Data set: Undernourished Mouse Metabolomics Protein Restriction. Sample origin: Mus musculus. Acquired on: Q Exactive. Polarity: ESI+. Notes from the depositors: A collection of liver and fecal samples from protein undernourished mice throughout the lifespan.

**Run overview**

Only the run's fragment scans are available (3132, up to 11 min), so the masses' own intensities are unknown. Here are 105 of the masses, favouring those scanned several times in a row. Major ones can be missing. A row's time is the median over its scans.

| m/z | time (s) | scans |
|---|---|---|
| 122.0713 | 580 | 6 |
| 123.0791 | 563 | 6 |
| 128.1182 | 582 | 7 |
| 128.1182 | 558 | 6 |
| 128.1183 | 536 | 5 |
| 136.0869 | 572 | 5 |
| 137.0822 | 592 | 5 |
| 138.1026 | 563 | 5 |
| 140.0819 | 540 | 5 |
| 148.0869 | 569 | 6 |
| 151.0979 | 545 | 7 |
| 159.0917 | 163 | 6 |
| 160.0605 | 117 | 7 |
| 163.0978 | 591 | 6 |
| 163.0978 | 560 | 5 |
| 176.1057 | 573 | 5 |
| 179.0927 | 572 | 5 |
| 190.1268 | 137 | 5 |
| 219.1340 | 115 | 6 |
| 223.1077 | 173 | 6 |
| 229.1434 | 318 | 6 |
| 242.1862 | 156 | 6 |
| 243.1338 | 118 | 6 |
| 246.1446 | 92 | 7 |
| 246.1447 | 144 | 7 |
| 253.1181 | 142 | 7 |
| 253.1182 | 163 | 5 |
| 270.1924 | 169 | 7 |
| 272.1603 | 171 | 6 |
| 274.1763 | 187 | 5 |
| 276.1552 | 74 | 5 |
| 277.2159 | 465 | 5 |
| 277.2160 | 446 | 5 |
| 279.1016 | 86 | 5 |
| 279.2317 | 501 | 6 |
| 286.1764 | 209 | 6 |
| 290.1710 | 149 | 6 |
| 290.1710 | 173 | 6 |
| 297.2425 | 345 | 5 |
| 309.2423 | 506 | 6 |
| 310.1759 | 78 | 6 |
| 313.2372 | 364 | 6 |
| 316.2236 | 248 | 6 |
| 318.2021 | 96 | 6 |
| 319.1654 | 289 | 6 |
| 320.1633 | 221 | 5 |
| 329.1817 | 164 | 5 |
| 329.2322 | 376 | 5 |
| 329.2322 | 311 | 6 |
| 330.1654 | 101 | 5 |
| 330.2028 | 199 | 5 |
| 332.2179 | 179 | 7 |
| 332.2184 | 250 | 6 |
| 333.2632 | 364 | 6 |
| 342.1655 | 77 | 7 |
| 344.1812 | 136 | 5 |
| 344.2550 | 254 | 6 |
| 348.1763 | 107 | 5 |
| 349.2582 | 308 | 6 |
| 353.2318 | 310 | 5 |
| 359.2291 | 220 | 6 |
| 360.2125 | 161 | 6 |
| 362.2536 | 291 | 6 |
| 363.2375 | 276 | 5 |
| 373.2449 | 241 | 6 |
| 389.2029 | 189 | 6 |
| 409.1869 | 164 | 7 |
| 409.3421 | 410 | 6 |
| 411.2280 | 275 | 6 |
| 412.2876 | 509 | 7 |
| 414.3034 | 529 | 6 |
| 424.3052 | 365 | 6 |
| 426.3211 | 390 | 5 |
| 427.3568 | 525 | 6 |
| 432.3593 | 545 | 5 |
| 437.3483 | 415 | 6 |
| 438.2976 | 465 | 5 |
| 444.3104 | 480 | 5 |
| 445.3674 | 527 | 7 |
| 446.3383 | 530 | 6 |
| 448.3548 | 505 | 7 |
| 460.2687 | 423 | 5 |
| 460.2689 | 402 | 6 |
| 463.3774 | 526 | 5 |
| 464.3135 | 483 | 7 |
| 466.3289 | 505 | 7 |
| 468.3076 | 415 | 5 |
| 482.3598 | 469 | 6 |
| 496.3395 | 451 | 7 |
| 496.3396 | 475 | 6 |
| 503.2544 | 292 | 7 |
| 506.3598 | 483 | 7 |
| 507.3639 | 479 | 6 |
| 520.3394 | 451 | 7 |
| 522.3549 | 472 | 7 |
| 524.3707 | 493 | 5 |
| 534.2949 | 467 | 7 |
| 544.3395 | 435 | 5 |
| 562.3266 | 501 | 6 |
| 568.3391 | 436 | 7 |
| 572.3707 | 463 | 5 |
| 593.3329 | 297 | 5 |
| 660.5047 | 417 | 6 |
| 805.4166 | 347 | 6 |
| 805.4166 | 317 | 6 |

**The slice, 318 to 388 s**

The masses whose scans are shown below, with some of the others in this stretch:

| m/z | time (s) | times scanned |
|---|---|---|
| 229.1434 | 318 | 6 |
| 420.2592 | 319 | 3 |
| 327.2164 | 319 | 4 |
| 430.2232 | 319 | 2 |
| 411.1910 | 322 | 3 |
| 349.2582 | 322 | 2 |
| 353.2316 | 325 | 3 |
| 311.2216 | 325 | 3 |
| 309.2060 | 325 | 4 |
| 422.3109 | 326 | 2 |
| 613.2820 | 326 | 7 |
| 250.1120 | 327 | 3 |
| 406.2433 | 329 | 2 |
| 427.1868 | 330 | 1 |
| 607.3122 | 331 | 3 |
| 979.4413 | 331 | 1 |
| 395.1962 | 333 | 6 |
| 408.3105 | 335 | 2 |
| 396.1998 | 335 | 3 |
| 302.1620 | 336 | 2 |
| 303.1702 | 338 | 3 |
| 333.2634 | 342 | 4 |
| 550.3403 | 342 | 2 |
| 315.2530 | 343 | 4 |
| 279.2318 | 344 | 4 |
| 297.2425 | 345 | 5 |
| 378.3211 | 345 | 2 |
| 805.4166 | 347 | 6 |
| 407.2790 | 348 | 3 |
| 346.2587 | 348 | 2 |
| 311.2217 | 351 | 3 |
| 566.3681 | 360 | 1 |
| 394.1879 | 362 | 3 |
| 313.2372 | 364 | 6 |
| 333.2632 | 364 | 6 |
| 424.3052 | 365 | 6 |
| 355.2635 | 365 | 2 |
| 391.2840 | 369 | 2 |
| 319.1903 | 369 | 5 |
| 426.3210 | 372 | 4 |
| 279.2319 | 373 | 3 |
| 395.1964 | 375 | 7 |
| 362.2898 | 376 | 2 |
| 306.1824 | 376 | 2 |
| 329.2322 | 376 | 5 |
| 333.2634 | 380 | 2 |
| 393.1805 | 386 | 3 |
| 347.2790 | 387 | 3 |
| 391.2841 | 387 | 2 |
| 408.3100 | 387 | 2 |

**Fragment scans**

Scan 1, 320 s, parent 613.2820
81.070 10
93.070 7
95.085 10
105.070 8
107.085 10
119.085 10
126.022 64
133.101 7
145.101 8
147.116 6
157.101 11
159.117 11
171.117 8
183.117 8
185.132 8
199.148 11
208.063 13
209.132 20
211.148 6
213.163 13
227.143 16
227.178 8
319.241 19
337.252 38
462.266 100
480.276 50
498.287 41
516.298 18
Composition C26H49N2O10S2+; not identified further. Confidence 0.97. Class: Steroids and steroid derivatives.
Annotated peaks:
- 81.070 = C6H9+
- 93.070 = C7H9+
- 95.085 = C7H11+
- 105.070 = C8H9+
- 107.085 = C8H11+
- 119.085 = C9H11+
- 126.022 = C2H8NO3S+
- 133.101 = C10H13+
- 145.101 = C11H13+
- 147.116 = C11H15+
- 157.101 = C12H13+
- 159.117 = C12H15+
- 171.117 = C13H15+
- 183.117 = C14H15+
- 185.132 = C14H17+
- 199.148 = C15H19+
- 208.063 = C7H14NO4S+
- 211.148 = C16H19+
- 213.163 = C16H21+
- 227.143 = C16H19O+
- 227.178 = C17H23+
- 516.298 = C26H46NO7S+ loss of H3NO3S

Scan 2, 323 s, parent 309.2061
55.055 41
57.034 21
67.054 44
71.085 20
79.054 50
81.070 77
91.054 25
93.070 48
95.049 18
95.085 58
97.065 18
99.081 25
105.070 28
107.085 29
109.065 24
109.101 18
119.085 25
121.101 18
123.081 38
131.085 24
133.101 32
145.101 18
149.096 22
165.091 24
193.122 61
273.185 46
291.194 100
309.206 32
Composition C18H29O4+; not identified further. Confidence 1.00.
Annotated peaks:
- 55.055 = C4H7+
- 57.034 = C3H5O+
- 67.054 = C5H7+
- 71.085 = C5H11+
- 79.054 = C6H7+
- 81.070 = C6H9+
- 91.054 = C7H7+
- 93.070 = C7H9+
- 95.049 = C6H7O+
- 95.085 = C7H11+
- 97.065 = C6H9O+
- 99.081 = C6H11O+
- 105.070 = C8H9+
- 107.085 = C8H11+
- 109.065 = C7H9O+
- 109.101 = C8H13+
- 119.085 = C9H11+
- 121.101 = C9H13+
- 123.081 = C8H11O+
- 131.085 = C10H11+
- 133.101 = C10H13+
- 145.101 = C11H13+
- 149.096 = C10H13O+
- 165.091 = C10H13O2+
- 193.122 = C12H17O2+
- 273.185 = C18H25O2+ loss of 2 H2O
- 309.206 = precursor

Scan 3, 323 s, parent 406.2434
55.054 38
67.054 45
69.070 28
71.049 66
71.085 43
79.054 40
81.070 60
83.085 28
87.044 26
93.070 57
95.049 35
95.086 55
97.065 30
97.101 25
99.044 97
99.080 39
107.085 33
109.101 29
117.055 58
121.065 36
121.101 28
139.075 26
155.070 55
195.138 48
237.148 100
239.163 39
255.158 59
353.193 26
Ion C19H36NO8+, likely [M+NH4]+ of C19H32O8; structure open. Confidence 0.90.
Annotated peaks:
- 55.054 = C4H7+
- 67.054 = C5H7+
- 69.070 = C5H9+
- 71.049 = C4H7O+
- 71.085 = C5H11+
- 79.054 = C6H7+
- 81.070 = C6H9+
- 83.085 = C6H11+
- 87.044 = C4H7O2+
- 93.070 = C7H9+
- 95.049 = C6H7O+
- 95.086 = C7H11+
- 97.065 = C6H9O+
- 97.101 = C7H13+
- 99.044 = C5H7O2+
- 99.080 = C6H11O+
- 107.085 = C8H11+
- 109.101 = C8H13+
- 117.055 = C5H9O3+
- 121.065 = C8H9O+
- 121.101 = C9H13+
- 139.075 = C8H11O2+
- 155.070 = C8H11O3+
- 195.138 = C12H19O2+
- 239.163 = C14H23O3+
- 255.158 = C14H23O4+

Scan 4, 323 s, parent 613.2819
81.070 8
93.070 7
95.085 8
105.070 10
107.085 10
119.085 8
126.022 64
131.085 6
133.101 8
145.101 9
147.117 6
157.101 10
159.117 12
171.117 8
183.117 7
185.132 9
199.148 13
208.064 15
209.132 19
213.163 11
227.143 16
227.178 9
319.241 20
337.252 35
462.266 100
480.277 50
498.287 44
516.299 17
Composition C26H49N2O10S2+; not identified further. Confidence 0.97. Class: Steroids and steroid derivatives.
Annotated peaks:
- 81.070 = C6H9+
- 93.070 = C7H9+
- 95.085 = C7H11+
- 105.070 = C8H9+
- 107.085 = C8H11+
- 119.085 = C9H11+
- 126.022 = C2H8NO3S+
- 131.085 = C10H11+
- 133.101 = C10H13+
- 145.101 = C11H13+
- 147.117 = C11H15+
- 157.101 = C12H13+
- 159.117 = C12H15+
- 171.117 = C13H15+
- 183.117 = C14H15+
- 185.132 = C14H17+
- 199.148 = C15H19+
- 208.064 = C7H14NO4S+
- 213.163 = C16H21+
- 227.143 = C16H19O+
- 227.178 = C17H23+
- 516.299 = C26H46NO7S+ loss of H3NO3S

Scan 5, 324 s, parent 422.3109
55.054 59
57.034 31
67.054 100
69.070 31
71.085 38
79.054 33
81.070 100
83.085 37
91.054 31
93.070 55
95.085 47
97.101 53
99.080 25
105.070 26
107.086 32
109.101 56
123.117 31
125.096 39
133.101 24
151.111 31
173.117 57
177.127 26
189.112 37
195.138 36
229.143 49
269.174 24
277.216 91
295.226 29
Probably MG 18:1;O3, C21H40O7, as [M+NH4]+. Confidence 0.83.
Annotated peaks:
- 55.054 = C4H7+
- 57.034 = C3H5O+
- 67.054 = C5H7+
- 69.070 = C5H9+
- 71.085 = C5H11+
- 79.054 = C6H7+
- 81.070 = C6H9+
- 83.085 = C6H11+
- 91.054 = C7H7+
- 93.070 = C7H9+
- 95.085 = C7H11+
- 97.101 = C7H13+
- 99.080 = C6H11O+
- 105.070 = C8H9+
- 107.086 = C8H11+
- 109.101 = C8H13+
- 123.117 = C9H15+
- 125.096 = C8H13O+
- 133.101 = C10H13+
- 151.111 = C10H15O+
- 173.117 = C9H17O3+
- 177.127 = C12H17O+
- 189.112 = C9H17O4+
- 195.138 = C12H19O2+
- 229.143 = C12H21O4+
- 277.216 = C18H29O2+
- 295.226 = C18H31O3+

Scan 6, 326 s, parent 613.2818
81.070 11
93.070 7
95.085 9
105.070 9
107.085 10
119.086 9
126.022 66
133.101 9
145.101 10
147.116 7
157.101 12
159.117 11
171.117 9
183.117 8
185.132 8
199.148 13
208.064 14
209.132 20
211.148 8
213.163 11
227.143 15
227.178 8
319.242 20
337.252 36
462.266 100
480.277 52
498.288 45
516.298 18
Composition C26H49N2O10S2+; not identified further. Confidence 0.97.
Annotated peaks:
- 81.070 = C6H9+
- 93.070 = C7H9+
- 95.085 = C7H11+
- 105.070 = C8H9+
- 107.085 = C8H11+
- 119.086 = C9H11+
- 126.022 = C2H8NO3S+
- 133.101 = C10H13+
- 145.101 = C11H13+
- 147.116 = C11H15+
- 157.101 = C12H13+
- 159.117 = C12H15+
- 171.117 = C13H15+
- 183.117 = C14H15+
- 185.132 = C14H17+
- 199.148 = C15H19+
- 208.064 = C7H14NO4S+
- 211.148 = C16H19+
- 213.163 = C16H21+
- 227.143 = C16H19O+
- 516.298 = C26H46NO7S+ loss of H3NO3S

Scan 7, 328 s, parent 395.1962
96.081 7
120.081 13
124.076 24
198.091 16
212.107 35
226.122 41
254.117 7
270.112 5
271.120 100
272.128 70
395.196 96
Ion C23H27N2O4+, likely [M+H]+ of C23H26N2O4; structure open. This scan alone may not settle the call. Confidence 0.73.
Annotated peaks:
- 96.081 = C6H10N+
- 120.081 = C8H10N+
- 124.076 = C7H10NO+
- 198.091 = C13H12NO+
- 212.107 = C14H14NO+
- 226.122 = C15H16NO+
- 254.117 = C16H16NO2+
- 270.112 = C16H16NO3+
- 271.120 = C16H17NO3+•
- 272.128 = C16H18NO3+
- 395.196 = precursor

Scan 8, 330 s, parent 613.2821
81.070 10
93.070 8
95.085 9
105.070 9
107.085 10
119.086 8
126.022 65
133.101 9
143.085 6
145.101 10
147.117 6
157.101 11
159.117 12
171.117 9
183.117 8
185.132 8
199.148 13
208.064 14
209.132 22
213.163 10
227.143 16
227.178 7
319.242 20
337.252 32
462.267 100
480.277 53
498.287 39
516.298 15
Composition C26H49N2O10S2+; not identified further. Confidence 0.97. Class: Steroids and steroid derivatives.
Annotated peaks:
- 81.070 = C6H9+
- 93.070 = C7H9+
- 95.085 = C7H11+
- 105.070 = C8H9+
- 107.085 = C8H11+
- 119.086 = C9H11+
- 126.022 = C2H8NO3S+
- 133.101 = C10H13+
- 143.085 = C11H11+
- 145.101 = C11H13+
- 147.117 = C11H15+
- 157.101 = C12H13+
- 159.117 = C12H15+
- 171.117 = C13H15+
- 183.117 = C14H15+
- 185.132 = C14H17+
- 199.148 = C15H19+
- 208.064 = C7H14NO4S+
- 213.163 = C16H21+
- 227.143 = C16H19O+
- 516.298 = C26H46NO7S+ loss of H3NO3S

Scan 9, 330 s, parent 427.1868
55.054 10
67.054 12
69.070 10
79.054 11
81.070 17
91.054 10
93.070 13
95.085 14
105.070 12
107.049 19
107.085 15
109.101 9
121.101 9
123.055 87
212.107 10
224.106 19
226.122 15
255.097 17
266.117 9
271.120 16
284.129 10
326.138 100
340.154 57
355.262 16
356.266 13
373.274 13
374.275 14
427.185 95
Tentative composition C23H27N2O6+. This ion alone may not settle the call. Confidence 0.58.
Annotated peaks:
- 55.054 = C4H7+
- 67.054 = C5H7+
- 69.070 = C5H9+
- 79.054 = C6H7+
- 81.070 = C6H9+
- 91.054 = C7H7+
- 93.070 = C7H9+
- 95.085 = C7H11+
- 105.070 = C8H9+
- 107.049 = C7H7O+
- 107.085 = C8H11+
- 109.101 = C8H13+
- 121.101 = C9H13+
- 123.055 = C6H7N2O+
- 212.107 = C14H14NO+
- 224.106 = C15H14NO+
- 226.122 = C15H16NO+
- 255.097 = C11H15N2O5+
- 266.117 = C17H16NO2+
- 271.120 = C16H17NO3+•
- 284.129 = C17H18NO3+
- 326.138 = C19H20NO4+
- 340.154 = C20H22NO4+ loss of C3H5NO2
- 427.185 = precursor

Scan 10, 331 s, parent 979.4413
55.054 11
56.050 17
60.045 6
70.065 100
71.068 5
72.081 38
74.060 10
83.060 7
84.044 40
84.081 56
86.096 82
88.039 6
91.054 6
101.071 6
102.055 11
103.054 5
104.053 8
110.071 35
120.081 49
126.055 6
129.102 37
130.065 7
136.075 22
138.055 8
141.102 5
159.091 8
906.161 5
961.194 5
Low-mass fragments fit 159.091 C10H11N2+, 141.102 C7H13N2O+, 138.055 C7H8NO2+, 136.075 C8H10NO+, 130.065 C9H8N+, 129.102 C6H13N2O+, 126.055 C6H8NO2+, 120.081 C8H10N+, 110.071 C5H8N3+, 102.055 C4H8NO2+, 101.071 C4H9N2O+, 91.054 C7H7+, 88.039 C3H6NO2+, 86.096 C5H12N+, 84.081 C5H10N+, 84.044 C4H6NO+, 83.060 C4H7N2+, 74.060 C3H8NO+, 72.081 C4H10N+, 70.065 C4H8N+, 60.045 C2H6NO+, 56.050 C3H6N+, 55.054 C4H7+. No confident formula. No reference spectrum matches.

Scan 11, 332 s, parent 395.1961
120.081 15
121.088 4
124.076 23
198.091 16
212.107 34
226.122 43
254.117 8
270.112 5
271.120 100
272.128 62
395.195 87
Ion C23H27N2O4+, likely [M+H]+ of C23H26N2O4; structure open. This scan alone may not settle the call. Confidence 0.71.
Annotated peaks:
- 120.081 = C8H10N+
- 124.076 = C7H10NO+
- 198.091 = C13H12NO+
- 212.107 = C14H14NO+
- 226.122 = C15H16NO+
- 254.117 = C16H16NO2+
- 270.112 = C16H16NO3+
- 271.120 = C16H17NO3+•
- 272.128 = C16H18NO3+
- 395.195 = precursor

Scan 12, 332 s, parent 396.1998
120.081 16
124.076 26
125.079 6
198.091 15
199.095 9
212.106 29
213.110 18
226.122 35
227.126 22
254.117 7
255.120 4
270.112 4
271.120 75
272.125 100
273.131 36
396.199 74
Low-mass fragments fit 124.076 C7H10NO+, 120.081 C8H10N+. No confident formula. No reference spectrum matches.

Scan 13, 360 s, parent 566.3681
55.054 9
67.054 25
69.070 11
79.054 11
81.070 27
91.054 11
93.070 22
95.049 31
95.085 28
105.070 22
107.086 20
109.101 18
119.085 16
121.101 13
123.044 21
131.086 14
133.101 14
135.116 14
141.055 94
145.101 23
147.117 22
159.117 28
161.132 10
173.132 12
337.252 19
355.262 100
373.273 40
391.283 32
Ion C31H52NO8+, likely [M+NH4]+ of C31H48O8; structure open. Confidence 0.81.
Annotated peaks:
- 55.054 = C4H7+
- 67.054 = C5H7+
- 69.070 = C5H9+
- 79.054 = C6H7+
- 81.070 = C6H9+
- 91.054 = C7H7+
- 93.070 = C7H9+
- 95.049 = C6H7O+
- 95.085 = C7H11+
- 105.070 = C8H9+
- 107.086 = C8H11+
- 109.101 = C8H13+
- 119.085 = C9H11+
- 121.101 = C9H13+
- 123.044 = C7H7O2+
- 131.086 = C10H11+
- 133.101 = C10H13+
- 135.116 = C10H15+
- 141.055 = C7H9O3+
- 145.101 = C11H13+
- 147.117 = C11H15+
- 159.117 = C12H15+
- 161.132 = C12H17+
- 173.132 = C13H17+
- 355.262 = C24H35O2+
- 373.273 = C24H37O3+
- 391.283 = C24H39O4+

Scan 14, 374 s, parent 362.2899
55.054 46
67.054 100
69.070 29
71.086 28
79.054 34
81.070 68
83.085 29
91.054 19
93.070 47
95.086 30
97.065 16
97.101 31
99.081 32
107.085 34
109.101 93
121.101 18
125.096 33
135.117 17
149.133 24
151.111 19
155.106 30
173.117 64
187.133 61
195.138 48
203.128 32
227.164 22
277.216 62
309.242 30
Ion C19H40NO5+, likely [M+NH4]+ of C19H36O5; structure open. Confidence 0.99.
Annotated peaks:
- 55.054 = C4H7+
- 67.054 = C5H7+
- 69.070 = C5H9+
- 71.086 = C5H11+
- 79.054 = C6H7+
- 81.070 = C6H9+
- 83.085 = C6H11+
- 91.054 = C7H7+
- 93.070 = C7H9+
- 95.086 = C7H11+
- 97.065 = C6H9O+
- 97.101 = C7H13+
- 99.081 = C6H11O+
- 107.085 = C8H11+
- 109.101 = C8H13+
- 121.101 = C9H13+
- 125.096 = C8H13O+
- 135.117 = C10H15+
- 149.133 = C11H17+
- 151.111 = C10H15O+
- 155.106 = C9H15O2+
- 173.117 = C9H17O3+
- 187.133 = C10H19O3+
- 195.138 = C12H19O2+
- 203.128 = C10H19O4+
- 277.216 = C18H29O2+
- 309.242 = C19H33O3+ loss of 2 H2O + NH3

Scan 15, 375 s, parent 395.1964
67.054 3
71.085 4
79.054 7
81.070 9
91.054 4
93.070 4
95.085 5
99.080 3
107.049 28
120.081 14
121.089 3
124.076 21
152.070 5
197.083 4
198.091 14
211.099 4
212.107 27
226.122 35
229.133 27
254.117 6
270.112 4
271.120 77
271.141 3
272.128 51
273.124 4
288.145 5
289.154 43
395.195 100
Tentative composition C23H27N2O4+. Confidence 0.69.
Annotated peaks:
- 67.054 = C5H7+
- 71.085 = C5H11+
- 79.054 = C6H7+
- 81.070 = C6H9+
- 91.054 = C7H7+
- 93.070 = C7H9+
- 95.085 = C7H11+
- 99.080 = C6H11O+
- 107.049 = C7H7O+
- 120.081 = C8H10N+
- 124.076 = C7H10NO+
- 152.070 = C8H10NO2+
- 198.091 = C13H12NO+
- 212.107 = C14H14NO+
- 226.122 = C15H16NO+
- 229.133 = C14H17N2O+
- 254.117 = C16H16NO2+
- 270.112 = C16H16NO3+
- 271.120 = C16H17NO3+•
- 272.128 = C16H18NO3+
- 289.154 = C16H21N2O3+
- 395.195 = precursor

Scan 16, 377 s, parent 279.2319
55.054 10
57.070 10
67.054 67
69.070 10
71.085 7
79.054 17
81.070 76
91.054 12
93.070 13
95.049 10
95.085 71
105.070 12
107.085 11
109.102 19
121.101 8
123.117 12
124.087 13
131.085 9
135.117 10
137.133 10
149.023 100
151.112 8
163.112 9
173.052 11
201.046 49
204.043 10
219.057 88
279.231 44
Composition C18H31O2+; not identified further. Confidence 0.99. Class: Fatty Acyls.
Annotated peaks:
- 55.054 = C4H7+
- 57.070 = C4H9+
- 67.054 = C5H7+
- 69.070 = C5H9+
- 71.085 = C5H11+
- 79.054 = C6H7+
- 81.070 = C6H9+
- 91.054 = C7H7+
- 93.070 = C7H9+
- 95.049 = C6H7O+
- 95.085 = C7H11+
- 105.070 = C8H9+
- 107.085 = C8H11+
- 109.102 = C8H13+
- 121.101 = C9H13+
- 123.117 = C9H15+
- 131.085 = C10H11+
- 135.117 = C10H15+
- 137.133 = C10H17+
- 151.112 = C10H15O+
- 163.112 = C11H15O+
- 279.231 = precursor

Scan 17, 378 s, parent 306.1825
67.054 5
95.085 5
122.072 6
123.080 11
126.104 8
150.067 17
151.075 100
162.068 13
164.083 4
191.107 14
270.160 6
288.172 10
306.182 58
Losses from the precursor: H2O to 288.172. Low-mass fragments fit 123.080 C8H11O+, 67.054 C5H7+. Ranked ion formulas (unconfirmed): C14H29NO4P+ 0.10. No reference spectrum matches.

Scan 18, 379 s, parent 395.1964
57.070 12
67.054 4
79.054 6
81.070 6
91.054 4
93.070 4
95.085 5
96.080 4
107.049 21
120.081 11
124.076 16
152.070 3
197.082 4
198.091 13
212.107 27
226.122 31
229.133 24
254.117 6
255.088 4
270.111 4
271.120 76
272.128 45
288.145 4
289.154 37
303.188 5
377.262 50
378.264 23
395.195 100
Ion C23H27N2O4+, likely [M+H]+ of C23H26N2O4; structure open. This scan alone may not settle the call. Confidence 0.83.
Annotated peaks:
- 57.070 = C4H9+
- 67.054 = C5H7+
- 79.054 = C6H7+
- 81.070 = C6H9+
- 91.054 = C7H7+
- 93.070 = C7H9+
- 95.085 = C7H11+
- 96.080 = C6H10N+
- 107.049 = C7H7O+
- 120.081 = C8H10N+
- 124.076 = C7H10NO+
- 152.070 = C8H10NO2+
- 198.091 = C13H12NO+
- 212.107 = C14H14NO+
- 226.122 = C15H16NO+
- 229.133 = C14H17N2O+
- 254.117 = C16H16NO2+
- 270.111 = C16H16NO3+
- 271.120 = C16H17NO3+•
- 272.128 = C16H18NO3+
- 289.154 = C16H21N2O3+
- 395.195 = precursor

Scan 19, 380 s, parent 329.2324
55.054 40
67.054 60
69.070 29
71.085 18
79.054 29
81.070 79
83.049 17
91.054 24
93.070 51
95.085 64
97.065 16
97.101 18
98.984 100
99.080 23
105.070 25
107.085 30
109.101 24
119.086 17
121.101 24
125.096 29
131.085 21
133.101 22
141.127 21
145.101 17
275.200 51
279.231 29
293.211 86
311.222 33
Composition C18H33O5+; not identified further. Confidence 1.00.
Annotated peaks:
- 55.054 = C4H7+
- 67.054 = C5H7+
- 69.070 = C5H9+
- 71.085 = C5H11+
- 79.054 = C6H7+
- 81.070 = C6H9+
- 83.049 = C5H7O+
- 91.054 = C7H7+
- 93.070 = C7H9+
- 95.085 = C7H11+
- 97.065 = C6H9O+
- 97.101 = C7H13+
- 99.080 = C6H11O+
- 105.070 = C8H9+
- 107.085 = C8H11+
- 109.101 = C8H13+
- 119.086 = C9H11+
- 121.101 = C9H13+
- 125.096 = C8H13O+
- 131.085 = C10H11+
- 133.101 = C10H13+
- 141.127 = C9H17O+
- 145.101 = C11H13+
- 275.200 = C18H27O2+ loss of 3 H2O
- 293.211 = C18H29O3+ loss of 2 H2O
- 311.222 = C18H31O4+ loss of H2O

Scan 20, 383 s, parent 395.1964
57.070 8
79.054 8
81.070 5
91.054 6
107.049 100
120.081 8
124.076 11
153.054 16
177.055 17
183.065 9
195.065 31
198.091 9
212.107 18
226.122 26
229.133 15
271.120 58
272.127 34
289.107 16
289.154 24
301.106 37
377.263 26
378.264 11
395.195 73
Ion C23H27N2O4+, likely [M+H]+ of C23H26N2O4; structure open. This scan alone may not settle the call. Confidence 0.73.
Annotated peaks:
- 57.070 = C4H9+
- 79.054 = C6H7+
- 81.070 = C6H9+
- 91.054 = C7H7+
- 107.049 = C7H7O+
- 120.081 = C8H10N+
- 124.076 = C7H10NO+
- 153.054 = C8H9O3+
- 177.055 = C10H9O3+
- 183.065 = C9H11O4+
- 195.065 = C10H11O4+
- 198.091 = C13H12NO+
- 212.107 = C14H14NO+
- 226.122 = C15H16NO+
- 229.133 = C14H17N2O+
- 271.120 = C16H17NO3+•
- 272.127 = C16H18NO3+
- 289.154 = C16H21N2O3+
- 395.195 = precursor

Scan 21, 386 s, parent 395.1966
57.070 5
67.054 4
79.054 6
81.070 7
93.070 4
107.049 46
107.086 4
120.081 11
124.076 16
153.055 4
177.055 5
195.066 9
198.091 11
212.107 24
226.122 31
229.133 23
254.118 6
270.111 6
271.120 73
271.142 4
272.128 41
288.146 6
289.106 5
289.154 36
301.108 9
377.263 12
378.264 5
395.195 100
Tentative composition C23H27N2O4+. Confidence 0.69.
Annotated peaks:
- 57.070 = C4H9+
- 67.054 = C5H7+
- 79.054 = C6H7+
- 81.070 = C6H9+
- 93.070 = C7H9+
- 107.049 = C7H7O+
- 107.086 = C8H11+
- 120.081 = C8H10N+
- 124.076 = C7H10NO+
- 153.055 = C8H9O3+
- 177.055 = C10H9O3+
- 195.066 = C10H11O4+
- 198.091 = C13H12NO+
- 212.107 = C14H14NO+
- 226.122 = C15H16NO+
- 229.133 = C14H17N2O+
- 254.118 = C16H16NO2+
- 270.111 = C16H16NO3+
- 271.120 = C16H17NO3+•
- 272.128 = C16H18NO3+
- 289.154 = C16H21N2O3+
- 395.195 = precursor

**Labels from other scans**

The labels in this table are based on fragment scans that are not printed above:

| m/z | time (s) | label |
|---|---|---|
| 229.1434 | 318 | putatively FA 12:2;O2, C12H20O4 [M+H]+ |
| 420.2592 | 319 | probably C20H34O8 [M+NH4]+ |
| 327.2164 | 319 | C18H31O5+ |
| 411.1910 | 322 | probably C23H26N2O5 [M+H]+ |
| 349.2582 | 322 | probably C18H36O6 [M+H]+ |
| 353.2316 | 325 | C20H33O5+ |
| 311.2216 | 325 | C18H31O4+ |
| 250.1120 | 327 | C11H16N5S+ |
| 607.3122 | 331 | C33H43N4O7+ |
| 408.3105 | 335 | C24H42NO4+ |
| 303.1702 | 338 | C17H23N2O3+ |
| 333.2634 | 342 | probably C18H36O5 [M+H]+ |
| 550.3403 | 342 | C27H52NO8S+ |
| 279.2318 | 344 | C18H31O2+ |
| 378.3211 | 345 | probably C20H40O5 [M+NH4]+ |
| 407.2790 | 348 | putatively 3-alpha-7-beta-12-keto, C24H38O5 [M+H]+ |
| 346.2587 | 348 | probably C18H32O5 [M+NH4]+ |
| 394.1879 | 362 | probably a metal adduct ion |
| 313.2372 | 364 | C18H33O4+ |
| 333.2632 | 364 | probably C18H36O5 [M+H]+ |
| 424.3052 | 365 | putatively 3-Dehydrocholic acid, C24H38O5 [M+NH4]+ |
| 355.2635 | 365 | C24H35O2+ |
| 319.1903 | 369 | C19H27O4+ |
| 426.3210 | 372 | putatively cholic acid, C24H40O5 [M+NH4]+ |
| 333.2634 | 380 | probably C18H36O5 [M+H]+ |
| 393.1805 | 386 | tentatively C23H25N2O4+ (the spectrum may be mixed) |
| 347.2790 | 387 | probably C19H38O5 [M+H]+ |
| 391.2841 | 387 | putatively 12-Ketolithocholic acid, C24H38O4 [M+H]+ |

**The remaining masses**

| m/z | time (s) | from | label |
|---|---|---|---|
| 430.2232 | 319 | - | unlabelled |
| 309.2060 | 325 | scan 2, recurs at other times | C18H29O4+ (perhaps background, or a peak's tail) |
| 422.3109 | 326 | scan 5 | likely MG 18:1;O3, C21H40O7 [M+NH4]+ |
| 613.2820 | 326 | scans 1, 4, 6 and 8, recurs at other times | C26H49N2O10S2+ (perhaps background, or a peak's tail) |
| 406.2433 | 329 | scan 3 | probably C19H32O8 [M+NH4]+ |
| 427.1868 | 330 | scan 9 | tentatively C23H27N2O6+ |
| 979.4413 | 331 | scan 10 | unlabelled |
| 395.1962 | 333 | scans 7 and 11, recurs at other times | probably C23H26N2O4 [M+H]+ (perhaps background, or a peak's tail) |
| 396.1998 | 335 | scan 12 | unlabelled |
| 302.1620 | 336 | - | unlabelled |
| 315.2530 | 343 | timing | probably [M+H-H2O]+ of the molecule that gives 333.2634 (C18H36O5) |
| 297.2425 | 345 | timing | probably [M+H-2H2O]+ of the molecule that gives 333.2634 (C18H36O5) |
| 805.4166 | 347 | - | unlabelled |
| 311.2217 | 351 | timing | probably [M+H-H2O]+ of the molecule that gives 346.2587 (C18H32O5) |
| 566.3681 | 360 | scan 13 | probably C31H48O8 [M+NH4]+ |
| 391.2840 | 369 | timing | probably [M+H-H2O]+ of the molecule that gives 426.3210 (putatively cholic acid) |
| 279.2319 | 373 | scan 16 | C18H31O2+ |
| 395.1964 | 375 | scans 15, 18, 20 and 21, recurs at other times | probably C23H26N2O4 [M+H]+ (perhaps background, or a peak's tail) |
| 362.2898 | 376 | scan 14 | probably C19H36O5 [M+NH4]+ |
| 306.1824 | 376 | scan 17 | unlabelled |
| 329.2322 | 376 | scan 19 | C18H33O5+ |
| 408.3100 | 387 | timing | probably [M+NH4]+ of the molecule that gives 391.2841 (putatively 12-Ketolithocholic acid) |

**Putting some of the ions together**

- At 342 s, 3 masses probably come from one molecule, C18H36O5: 333.2634 [M+H]+, 315.2530 [M+H-H2O]+ and 297.2425 [M+H-2H2O]+.
- At 348 s, 2 masses probably come from one molecule, C18H32O5: 346.2587 [M+NH4]+ and 311.2217 [M+H-H2O]+.
- At 372 s, 2 masses probably come from one molecule, putatively cholic acid (C24H40O5): 426.3210 [M+NH4]+ and 391.2840 [M+H-H2O]+.
- At 387 s, 2 masses probably come from one molecule, putatively 12-Ketolithocholic acid (C24H38O4): 391.2841 [M+H]+ and 408.3100 [M+NH4]+.